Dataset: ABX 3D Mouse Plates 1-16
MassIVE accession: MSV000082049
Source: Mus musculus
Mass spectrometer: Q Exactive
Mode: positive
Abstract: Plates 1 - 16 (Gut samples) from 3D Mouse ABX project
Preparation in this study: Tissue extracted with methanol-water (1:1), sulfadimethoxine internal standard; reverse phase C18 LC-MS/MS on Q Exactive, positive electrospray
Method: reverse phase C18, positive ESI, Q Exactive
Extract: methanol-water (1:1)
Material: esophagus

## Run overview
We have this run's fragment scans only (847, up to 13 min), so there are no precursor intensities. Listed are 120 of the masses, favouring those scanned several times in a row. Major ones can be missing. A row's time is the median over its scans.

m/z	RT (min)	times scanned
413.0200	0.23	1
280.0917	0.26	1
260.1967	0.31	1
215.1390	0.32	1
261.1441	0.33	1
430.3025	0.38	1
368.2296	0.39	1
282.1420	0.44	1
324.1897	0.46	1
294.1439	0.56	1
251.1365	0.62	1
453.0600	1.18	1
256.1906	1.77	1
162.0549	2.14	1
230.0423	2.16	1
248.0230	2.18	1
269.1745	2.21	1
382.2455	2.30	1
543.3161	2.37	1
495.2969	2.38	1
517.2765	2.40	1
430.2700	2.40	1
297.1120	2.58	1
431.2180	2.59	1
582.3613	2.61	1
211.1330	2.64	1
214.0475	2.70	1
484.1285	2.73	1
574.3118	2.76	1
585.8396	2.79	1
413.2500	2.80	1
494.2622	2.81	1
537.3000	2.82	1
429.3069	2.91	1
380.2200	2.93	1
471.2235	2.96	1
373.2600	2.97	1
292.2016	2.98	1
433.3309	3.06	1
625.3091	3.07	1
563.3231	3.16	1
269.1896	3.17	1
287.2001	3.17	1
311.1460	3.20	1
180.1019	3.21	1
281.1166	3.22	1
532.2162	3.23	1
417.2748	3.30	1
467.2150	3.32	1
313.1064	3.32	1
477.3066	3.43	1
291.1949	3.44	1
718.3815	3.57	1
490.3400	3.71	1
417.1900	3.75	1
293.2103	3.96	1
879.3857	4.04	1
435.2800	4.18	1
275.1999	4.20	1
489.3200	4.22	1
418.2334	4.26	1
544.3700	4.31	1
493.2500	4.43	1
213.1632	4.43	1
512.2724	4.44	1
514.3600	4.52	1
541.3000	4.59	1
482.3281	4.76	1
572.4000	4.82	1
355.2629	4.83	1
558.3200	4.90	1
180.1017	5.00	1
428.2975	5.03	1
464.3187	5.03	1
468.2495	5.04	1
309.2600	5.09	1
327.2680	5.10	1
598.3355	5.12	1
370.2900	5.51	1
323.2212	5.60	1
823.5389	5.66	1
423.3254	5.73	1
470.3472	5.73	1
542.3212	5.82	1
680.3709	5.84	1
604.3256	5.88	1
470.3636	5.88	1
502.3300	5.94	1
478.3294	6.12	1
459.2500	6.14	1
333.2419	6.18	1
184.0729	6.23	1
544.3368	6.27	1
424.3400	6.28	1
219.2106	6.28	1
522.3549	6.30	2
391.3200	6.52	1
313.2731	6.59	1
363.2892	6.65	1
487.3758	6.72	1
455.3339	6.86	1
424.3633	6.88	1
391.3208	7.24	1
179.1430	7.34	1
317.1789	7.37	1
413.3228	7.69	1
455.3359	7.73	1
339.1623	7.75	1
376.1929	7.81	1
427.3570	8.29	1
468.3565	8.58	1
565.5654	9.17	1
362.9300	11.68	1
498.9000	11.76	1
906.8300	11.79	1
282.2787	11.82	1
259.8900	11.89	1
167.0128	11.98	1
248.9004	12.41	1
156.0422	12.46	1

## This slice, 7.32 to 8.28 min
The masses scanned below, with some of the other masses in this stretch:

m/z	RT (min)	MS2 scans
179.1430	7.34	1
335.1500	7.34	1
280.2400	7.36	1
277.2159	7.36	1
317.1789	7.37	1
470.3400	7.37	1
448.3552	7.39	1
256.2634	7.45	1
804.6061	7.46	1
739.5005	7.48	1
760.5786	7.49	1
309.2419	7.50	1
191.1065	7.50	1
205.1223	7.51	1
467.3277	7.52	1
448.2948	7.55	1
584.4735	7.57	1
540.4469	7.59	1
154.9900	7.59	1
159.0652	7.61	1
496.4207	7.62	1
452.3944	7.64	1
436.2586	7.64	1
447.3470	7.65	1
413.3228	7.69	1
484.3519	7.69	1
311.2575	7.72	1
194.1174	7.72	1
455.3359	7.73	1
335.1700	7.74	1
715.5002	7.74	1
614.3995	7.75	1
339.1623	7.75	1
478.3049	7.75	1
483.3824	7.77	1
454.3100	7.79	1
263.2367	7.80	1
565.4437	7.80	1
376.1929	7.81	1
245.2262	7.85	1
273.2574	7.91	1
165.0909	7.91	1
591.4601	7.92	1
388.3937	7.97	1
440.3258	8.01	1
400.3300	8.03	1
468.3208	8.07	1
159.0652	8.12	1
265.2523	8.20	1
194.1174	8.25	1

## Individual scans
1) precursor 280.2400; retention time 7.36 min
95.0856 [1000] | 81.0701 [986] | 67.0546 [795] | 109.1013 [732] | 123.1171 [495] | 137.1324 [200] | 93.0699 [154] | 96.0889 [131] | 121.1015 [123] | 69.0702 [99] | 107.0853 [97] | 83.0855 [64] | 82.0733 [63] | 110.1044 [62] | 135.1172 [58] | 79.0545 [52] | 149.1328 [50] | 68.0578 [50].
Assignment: Fragments with one fitting formula: 123.1171 C9H15+, 109.1013 C8H13+, 95.0856 C7H11+, 81.0701 C6H9+, 67.0546 C5H7+.

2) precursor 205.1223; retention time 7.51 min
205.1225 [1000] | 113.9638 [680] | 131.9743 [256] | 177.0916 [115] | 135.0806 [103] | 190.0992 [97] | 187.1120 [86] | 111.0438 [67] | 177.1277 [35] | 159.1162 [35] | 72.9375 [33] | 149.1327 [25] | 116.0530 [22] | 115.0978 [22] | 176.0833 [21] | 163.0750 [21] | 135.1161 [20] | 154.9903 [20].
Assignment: Likely inorganic or metal-containing ion. Estimated probability 0.80.

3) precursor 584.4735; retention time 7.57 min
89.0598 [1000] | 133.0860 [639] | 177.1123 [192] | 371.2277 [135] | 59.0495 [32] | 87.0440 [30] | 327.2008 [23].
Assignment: Tentatively CCCCCCCCCCCCCCOCCOCCOCCOCCOCCOCCOCCOCCO or a related isomer (C30H62O9, [M+NH4]+). Estimated probability 0.60. Likely class: Organooxygen compounds.

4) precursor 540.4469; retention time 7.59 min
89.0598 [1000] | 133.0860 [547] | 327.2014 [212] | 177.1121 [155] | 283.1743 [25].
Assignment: Tentatively CCCCCCCCCCCCCCOCCOCCOCCOCCOCCOCCOCCO or a related isomer (C28H58O8, [M+NH4]+). Estimated probability 0.60. Likely class: Organooxygen compounds.

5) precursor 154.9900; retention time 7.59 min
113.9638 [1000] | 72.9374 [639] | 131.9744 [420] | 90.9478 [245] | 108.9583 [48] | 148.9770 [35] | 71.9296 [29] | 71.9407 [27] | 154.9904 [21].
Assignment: Likely inorganic or metal-containing ion. Estimated probability 0.80.

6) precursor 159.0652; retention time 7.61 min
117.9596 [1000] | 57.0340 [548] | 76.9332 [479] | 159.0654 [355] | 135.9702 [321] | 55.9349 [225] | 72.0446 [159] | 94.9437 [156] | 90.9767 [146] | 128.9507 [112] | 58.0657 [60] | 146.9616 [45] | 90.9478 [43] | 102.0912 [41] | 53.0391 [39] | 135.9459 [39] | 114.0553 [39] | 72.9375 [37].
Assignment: Ion C7H11O4+, likely [M+H]+ of C7H10O4; structure open.

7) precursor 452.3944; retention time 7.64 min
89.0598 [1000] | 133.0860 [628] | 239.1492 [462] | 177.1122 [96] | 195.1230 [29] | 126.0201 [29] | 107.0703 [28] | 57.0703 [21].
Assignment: [M+NH4]+ of C24H50O6; probably CCCCCCCCCCCCCCOCCOCCOCCOCCOCCO or a near isomer. Estimated probability 0.75. Likely class: Organooxygen compounds.

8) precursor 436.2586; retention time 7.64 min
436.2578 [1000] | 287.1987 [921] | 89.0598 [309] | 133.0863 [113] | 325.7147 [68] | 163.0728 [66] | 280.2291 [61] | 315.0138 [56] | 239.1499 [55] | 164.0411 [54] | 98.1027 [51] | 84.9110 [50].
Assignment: Fragments with one fitting formula: 133.0863 C6H13O3+, 89.0598 C4H9O2+. Possible markers: 89.0598 (polyethylene glycol unit).

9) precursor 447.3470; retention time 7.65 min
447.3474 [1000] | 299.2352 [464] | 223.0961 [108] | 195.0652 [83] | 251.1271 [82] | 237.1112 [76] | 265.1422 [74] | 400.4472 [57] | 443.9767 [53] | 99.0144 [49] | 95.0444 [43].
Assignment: Best ion formula, uncertain: C28H47O4+. A better scan would help confirm this.

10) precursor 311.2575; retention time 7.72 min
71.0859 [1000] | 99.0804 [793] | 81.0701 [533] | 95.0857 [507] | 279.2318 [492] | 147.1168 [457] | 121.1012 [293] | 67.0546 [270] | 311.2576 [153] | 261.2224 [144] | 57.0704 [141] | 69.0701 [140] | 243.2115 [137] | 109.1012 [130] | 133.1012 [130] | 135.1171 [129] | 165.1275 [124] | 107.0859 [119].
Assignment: Tentatively the lipid FA 18:2;O methyl ester (C19H34O3, [M+H]+). Estimated probability 0.64.

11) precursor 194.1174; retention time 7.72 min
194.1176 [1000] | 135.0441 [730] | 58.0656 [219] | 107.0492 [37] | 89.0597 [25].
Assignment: [M]+ of C11H16NO2; best candidate, uncertain: (4-carboxyphenyl)methyl-trimethylazanium, C[N+](C)(C)Cc1ccc(C(=O)O)cc1. Estimated probability 0.58.
Possible structures for C11H16NO2 [M]+ (probability): (4-carboxyphenyl)methyl-trimethylazanium, C[N+](C)(C)Cc1ccc(C(=O)O)cc1: 58% | (3-carboxyphenyl)methyl-trimethylazanium, C[N+](C)(C)Cc1cccc(C(=O)O)c1: 6% | other: 36%

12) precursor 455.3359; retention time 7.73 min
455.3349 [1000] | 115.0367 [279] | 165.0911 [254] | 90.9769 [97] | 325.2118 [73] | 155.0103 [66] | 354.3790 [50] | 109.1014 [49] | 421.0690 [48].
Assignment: Best ion formula, uncertain: C24H48NaO6+. A better scan would help confirm this. Estimated probability 0.71.
Possible structures for C24H48O6 [M+Na]+ (probability): 3-(2,3-Dihydroxypropoxy)-2-hydroxypropyl stearate, CCCCCCCCCCCCCCCCCC(=O)OCC(O)COCC(O)CO: 7% | other: 93%

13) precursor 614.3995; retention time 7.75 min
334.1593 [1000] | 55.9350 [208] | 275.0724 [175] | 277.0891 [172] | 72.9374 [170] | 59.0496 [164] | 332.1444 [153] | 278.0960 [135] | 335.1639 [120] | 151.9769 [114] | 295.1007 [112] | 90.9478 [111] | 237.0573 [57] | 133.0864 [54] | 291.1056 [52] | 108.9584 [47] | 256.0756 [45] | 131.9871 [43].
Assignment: Fragments with one fitting formula: 133.0864 C6H13O3+, 59.0496 C3H7O+.

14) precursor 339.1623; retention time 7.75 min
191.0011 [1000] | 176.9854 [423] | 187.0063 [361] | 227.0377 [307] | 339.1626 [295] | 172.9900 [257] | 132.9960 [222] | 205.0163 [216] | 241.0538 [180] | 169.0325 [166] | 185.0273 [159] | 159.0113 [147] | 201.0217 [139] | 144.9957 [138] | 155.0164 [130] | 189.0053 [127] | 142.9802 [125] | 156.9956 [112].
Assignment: No confident match or formula.

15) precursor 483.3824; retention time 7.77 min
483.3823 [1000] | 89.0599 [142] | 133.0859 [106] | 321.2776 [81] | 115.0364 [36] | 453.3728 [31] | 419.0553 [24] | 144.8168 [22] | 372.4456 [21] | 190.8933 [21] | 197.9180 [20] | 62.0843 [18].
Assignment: Best ion formula, uncertain: C30H52NaO3+. A better scan would help confirm this. Estimated probability 0.68.

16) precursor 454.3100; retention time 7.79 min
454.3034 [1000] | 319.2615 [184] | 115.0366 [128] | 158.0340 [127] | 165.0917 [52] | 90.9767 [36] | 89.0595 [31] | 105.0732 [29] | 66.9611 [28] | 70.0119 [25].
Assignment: Fragments with one fitting formula: 165.0917 C10H13O2+, 89.0595 C4H9O2+. Possible markers: 89.0595 (polyethylene glycol unit).

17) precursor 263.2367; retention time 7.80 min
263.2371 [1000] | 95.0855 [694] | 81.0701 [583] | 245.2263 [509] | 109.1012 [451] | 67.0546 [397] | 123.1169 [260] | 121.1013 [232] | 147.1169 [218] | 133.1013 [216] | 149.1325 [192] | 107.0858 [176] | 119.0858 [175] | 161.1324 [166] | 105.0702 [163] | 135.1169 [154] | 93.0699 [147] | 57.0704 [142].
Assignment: The ion is C18H31O+. Estimated probability 1.00. Likely class: Fatty Acyls.

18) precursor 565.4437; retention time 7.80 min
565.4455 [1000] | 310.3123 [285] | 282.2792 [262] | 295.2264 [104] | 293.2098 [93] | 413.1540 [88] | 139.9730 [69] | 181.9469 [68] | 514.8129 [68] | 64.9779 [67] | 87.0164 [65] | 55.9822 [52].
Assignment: Best ion formula, uncertain: C32H62NaO6+. A better scan would help confirm this.

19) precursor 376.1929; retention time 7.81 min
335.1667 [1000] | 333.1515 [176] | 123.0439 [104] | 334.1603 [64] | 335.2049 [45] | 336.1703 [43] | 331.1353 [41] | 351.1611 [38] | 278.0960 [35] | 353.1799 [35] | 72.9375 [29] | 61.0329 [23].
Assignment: Tentative formulas, best first: C21H30NO3S+, score 0.13. Fragments with one fitting formula: 123.0439 C7H7O2+.

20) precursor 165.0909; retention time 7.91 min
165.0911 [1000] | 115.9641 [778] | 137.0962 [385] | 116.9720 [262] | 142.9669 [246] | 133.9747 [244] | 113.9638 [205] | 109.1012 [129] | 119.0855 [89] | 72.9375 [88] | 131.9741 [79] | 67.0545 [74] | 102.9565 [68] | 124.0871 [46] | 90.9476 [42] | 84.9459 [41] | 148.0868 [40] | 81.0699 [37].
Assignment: Best ion formula, uncertain: C10H13O2+. Much of the strong signal is not assigned to this ion.

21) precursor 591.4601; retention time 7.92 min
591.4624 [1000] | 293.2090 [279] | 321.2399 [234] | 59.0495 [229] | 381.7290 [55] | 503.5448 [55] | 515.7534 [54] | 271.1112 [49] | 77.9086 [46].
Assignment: Best ion formula, uncertain: C34H64NaO6+. A better scan would help confirm this. Estimated probability 0.73.
Possible structures for C34H64O6 [M+Na]+ (probability): 4,7-di(nonanoyloxy)heptyl nonanoate, CCCCCCCCC(=O)OCCCC(CCCOC(=O)CCCCCCCC)OC(=O)CCCCCCCC: 10% | other: 90%

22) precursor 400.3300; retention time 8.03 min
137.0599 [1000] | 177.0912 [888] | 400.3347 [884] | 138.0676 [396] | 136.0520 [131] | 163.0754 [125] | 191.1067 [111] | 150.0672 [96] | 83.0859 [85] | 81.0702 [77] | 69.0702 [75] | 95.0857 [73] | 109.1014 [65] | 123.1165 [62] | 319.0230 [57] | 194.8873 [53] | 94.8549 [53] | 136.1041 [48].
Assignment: Fragments with one fitting formula: 109.1014 C8H13+, 95.0857 C7H11+, 83.0859 C6H11+, 81.0702 C6H9+, 69.0702 C5H9+.

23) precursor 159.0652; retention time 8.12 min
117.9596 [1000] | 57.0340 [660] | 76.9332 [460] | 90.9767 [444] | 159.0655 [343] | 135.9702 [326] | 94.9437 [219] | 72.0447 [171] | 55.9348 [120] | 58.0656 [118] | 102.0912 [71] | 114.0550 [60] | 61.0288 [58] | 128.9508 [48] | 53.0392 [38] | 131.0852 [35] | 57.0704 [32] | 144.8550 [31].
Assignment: Best ion formula, uncertain: C7H11O4+.

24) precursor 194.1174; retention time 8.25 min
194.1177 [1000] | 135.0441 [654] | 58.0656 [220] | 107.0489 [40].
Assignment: [M]+ of C11H16NO2; best candidate, uncertain: (4-carboxyphenyl)methyl-trimethylazanium, C[N+](C)(C)Cc1ccc(C(=O)O)cc1. Estimated probability 0.58.
Possible structures for C11H16NO2 [M]+ (probability): (4-carboxyphenyl)methyl-trimethylazanium, C[N+](C)(C)Cc1ccc(C(=O)O)cc1: 58% | (3-carboxyphenyl)methyl-trimethylazanium, C[N+](C)(C)Cc1cccc(C(=O)O)c1: 6% | other: 36%

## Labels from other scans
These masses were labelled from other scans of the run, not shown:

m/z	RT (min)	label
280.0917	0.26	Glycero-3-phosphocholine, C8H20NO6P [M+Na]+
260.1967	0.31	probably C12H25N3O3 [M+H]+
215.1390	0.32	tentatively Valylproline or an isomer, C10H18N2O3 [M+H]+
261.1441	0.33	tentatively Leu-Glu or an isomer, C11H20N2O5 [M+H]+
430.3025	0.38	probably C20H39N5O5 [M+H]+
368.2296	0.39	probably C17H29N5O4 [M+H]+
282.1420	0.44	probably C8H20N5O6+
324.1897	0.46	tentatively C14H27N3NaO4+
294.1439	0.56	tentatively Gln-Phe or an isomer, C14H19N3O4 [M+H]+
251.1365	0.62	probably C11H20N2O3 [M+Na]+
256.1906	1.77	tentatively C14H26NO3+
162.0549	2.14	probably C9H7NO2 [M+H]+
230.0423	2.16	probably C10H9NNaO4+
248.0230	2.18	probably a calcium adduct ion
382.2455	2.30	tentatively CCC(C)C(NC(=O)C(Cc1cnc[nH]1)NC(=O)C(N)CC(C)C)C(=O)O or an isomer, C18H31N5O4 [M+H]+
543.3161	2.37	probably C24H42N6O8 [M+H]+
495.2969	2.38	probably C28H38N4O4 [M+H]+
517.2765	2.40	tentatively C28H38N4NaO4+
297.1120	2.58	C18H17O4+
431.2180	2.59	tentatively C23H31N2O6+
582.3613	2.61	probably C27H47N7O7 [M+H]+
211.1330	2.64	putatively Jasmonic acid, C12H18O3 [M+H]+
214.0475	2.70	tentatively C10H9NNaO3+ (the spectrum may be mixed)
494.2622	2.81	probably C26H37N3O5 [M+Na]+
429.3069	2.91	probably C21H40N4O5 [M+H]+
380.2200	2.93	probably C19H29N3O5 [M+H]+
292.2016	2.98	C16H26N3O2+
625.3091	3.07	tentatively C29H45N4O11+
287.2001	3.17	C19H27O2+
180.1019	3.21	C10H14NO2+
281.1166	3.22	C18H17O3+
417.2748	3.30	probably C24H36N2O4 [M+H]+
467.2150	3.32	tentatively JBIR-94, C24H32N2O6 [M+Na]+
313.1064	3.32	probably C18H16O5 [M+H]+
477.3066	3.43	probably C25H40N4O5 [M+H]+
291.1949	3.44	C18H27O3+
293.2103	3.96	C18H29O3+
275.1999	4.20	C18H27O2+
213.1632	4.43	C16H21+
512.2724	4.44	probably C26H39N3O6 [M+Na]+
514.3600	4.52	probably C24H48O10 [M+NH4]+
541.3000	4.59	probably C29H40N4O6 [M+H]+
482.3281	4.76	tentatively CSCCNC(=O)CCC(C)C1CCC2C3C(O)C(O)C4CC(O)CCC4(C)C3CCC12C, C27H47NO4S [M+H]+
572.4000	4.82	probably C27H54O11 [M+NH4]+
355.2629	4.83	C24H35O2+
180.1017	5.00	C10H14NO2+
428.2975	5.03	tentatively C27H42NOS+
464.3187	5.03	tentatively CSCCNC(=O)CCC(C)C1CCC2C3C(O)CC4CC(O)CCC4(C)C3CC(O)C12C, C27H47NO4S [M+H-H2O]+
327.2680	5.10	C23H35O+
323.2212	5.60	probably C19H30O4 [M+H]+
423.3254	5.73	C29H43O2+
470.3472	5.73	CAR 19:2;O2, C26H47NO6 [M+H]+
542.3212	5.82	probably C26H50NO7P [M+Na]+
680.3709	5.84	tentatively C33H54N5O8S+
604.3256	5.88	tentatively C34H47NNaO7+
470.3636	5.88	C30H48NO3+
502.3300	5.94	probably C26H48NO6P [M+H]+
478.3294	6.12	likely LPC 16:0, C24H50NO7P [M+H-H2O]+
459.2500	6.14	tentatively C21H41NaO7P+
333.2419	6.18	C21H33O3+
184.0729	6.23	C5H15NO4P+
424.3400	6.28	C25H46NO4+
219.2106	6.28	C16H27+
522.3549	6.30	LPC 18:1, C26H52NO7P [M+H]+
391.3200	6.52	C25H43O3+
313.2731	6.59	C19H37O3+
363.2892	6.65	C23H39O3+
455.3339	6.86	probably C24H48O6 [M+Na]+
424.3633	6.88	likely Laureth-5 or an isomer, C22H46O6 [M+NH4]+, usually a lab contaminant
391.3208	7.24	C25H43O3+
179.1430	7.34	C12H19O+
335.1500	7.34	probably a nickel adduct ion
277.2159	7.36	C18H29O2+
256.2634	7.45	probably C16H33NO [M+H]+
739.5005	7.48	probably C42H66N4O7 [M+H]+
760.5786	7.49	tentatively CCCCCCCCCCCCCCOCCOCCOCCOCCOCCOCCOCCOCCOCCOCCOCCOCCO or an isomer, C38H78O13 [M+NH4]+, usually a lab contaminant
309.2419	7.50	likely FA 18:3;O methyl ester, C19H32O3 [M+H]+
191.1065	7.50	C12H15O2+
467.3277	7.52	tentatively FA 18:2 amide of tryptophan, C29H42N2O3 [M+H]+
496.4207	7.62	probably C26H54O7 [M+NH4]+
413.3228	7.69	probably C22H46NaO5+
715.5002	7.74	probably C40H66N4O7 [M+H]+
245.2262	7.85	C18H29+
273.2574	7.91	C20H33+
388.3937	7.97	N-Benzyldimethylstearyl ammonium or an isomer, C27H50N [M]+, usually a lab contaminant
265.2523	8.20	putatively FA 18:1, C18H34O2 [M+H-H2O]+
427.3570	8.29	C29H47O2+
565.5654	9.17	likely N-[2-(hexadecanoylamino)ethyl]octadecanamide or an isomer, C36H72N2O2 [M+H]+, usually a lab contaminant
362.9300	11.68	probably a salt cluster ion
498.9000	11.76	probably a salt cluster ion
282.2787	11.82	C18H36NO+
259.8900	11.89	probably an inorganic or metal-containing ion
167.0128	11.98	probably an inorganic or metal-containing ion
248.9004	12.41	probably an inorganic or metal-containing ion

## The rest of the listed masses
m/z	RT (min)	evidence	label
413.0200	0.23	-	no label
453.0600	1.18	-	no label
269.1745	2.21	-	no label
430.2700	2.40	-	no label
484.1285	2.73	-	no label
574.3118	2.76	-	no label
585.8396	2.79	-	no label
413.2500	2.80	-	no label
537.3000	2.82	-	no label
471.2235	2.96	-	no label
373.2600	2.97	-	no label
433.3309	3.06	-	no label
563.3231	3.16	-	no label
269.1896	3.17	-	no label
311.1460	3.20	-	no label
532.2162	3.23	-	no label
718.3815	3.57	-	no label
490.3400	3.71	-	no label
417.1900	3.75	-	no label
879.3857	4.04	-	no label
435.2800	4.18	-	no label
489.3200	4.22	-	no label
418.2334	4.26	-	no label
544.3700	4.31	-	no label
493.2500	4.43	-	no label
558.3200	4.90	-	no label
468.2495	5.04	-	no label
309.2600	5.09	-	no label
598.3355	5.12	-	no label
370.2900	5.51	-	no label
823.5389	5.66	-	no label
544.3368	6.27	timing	probably [M+Na]+ of the molecule that gives 522.3549 (LPC 18:1)
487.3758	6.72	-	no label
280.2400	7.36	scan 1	no label
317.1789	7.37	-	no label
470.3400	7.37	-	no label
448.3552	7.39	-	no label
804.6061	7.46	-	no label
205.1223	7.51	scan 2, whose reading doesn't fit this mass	no label
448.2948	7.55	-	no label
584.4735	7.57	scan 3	tentatively CCCCCCCCCCCCCCOCCOCCOCCOCCOCCOCCOCCOCCO or an isomer, C30H62O9 [M+NH4]+, usually a lab contaminant
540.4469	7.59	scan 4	tentatively CCCCCCCCCCCCCCOCCOCCOCCOCCOCCOCCOCCO or an isomer, C28H58O8 [M+NH4]+, usually a lab contaminant
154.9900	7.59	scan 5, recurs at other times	probably an inorganic or metal-containing ion (perhaps background, or a peak's tail)
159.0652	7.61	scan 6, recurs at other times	probably C7H10O4 [M+H]+ (perhaps background, or a peak's tail)
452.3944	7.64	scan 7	likely CCCCCCCCCCCCCCOCCOCCOCCOCCOCCO or an isomer, C24H50O6 [M+NH4]+, usually a lab contaminant
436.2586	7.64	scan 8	no label
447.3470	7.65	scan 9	tentatively C28H47O4+
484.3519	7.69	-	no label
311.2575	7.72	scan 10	tentatively FA 18:2;O methyl ester, C19H34O3 [M+H]+
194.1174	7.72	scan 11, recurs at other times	tentatively (4-carboxyphenyl)methyl-trimethylazanium, C11H16NO2 [M]+, usually a lab contaminant (perhaps background, or a peak's tail)
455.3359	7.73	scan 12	tentatively C24H48NaO6+
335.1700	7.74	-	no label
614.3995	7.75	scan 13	no label
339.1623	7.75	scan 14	no label
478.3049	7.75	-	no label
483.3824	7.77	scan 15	tentatively C30H52NaO3+
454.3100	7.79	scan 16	no label
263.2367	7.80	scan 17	C18H31O+
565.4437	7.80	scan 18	tentatively C32H62NaO6+
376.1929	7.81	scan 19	no label
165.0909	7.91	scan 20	tentatively C10H13O2+ (the spectrum may be mixed)
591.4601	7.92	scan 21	tentatively C34H64NaO6+
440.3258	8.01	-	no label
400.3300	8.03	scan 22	no label
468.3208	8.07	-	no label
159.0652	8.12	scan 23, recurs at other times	tentatively C7H11O4+ (perhaps background, or a peak's tail)
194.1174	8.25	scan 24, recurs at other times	tentatively (4-carboxyphenyl)methyl-trimethylazanium, C11H16NO2 [M]+, usually a lab contaminant (perhaps background, or a peak's tail)
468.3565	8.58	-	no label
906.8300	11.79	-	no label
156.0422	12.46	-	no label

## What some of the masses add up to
- At 6.30 min, 2 masses probably come from one molecule, LPC 18:1 (C26H52NO7P): 522.3549 [M+H]+ and 544.3368 [M+Na]+.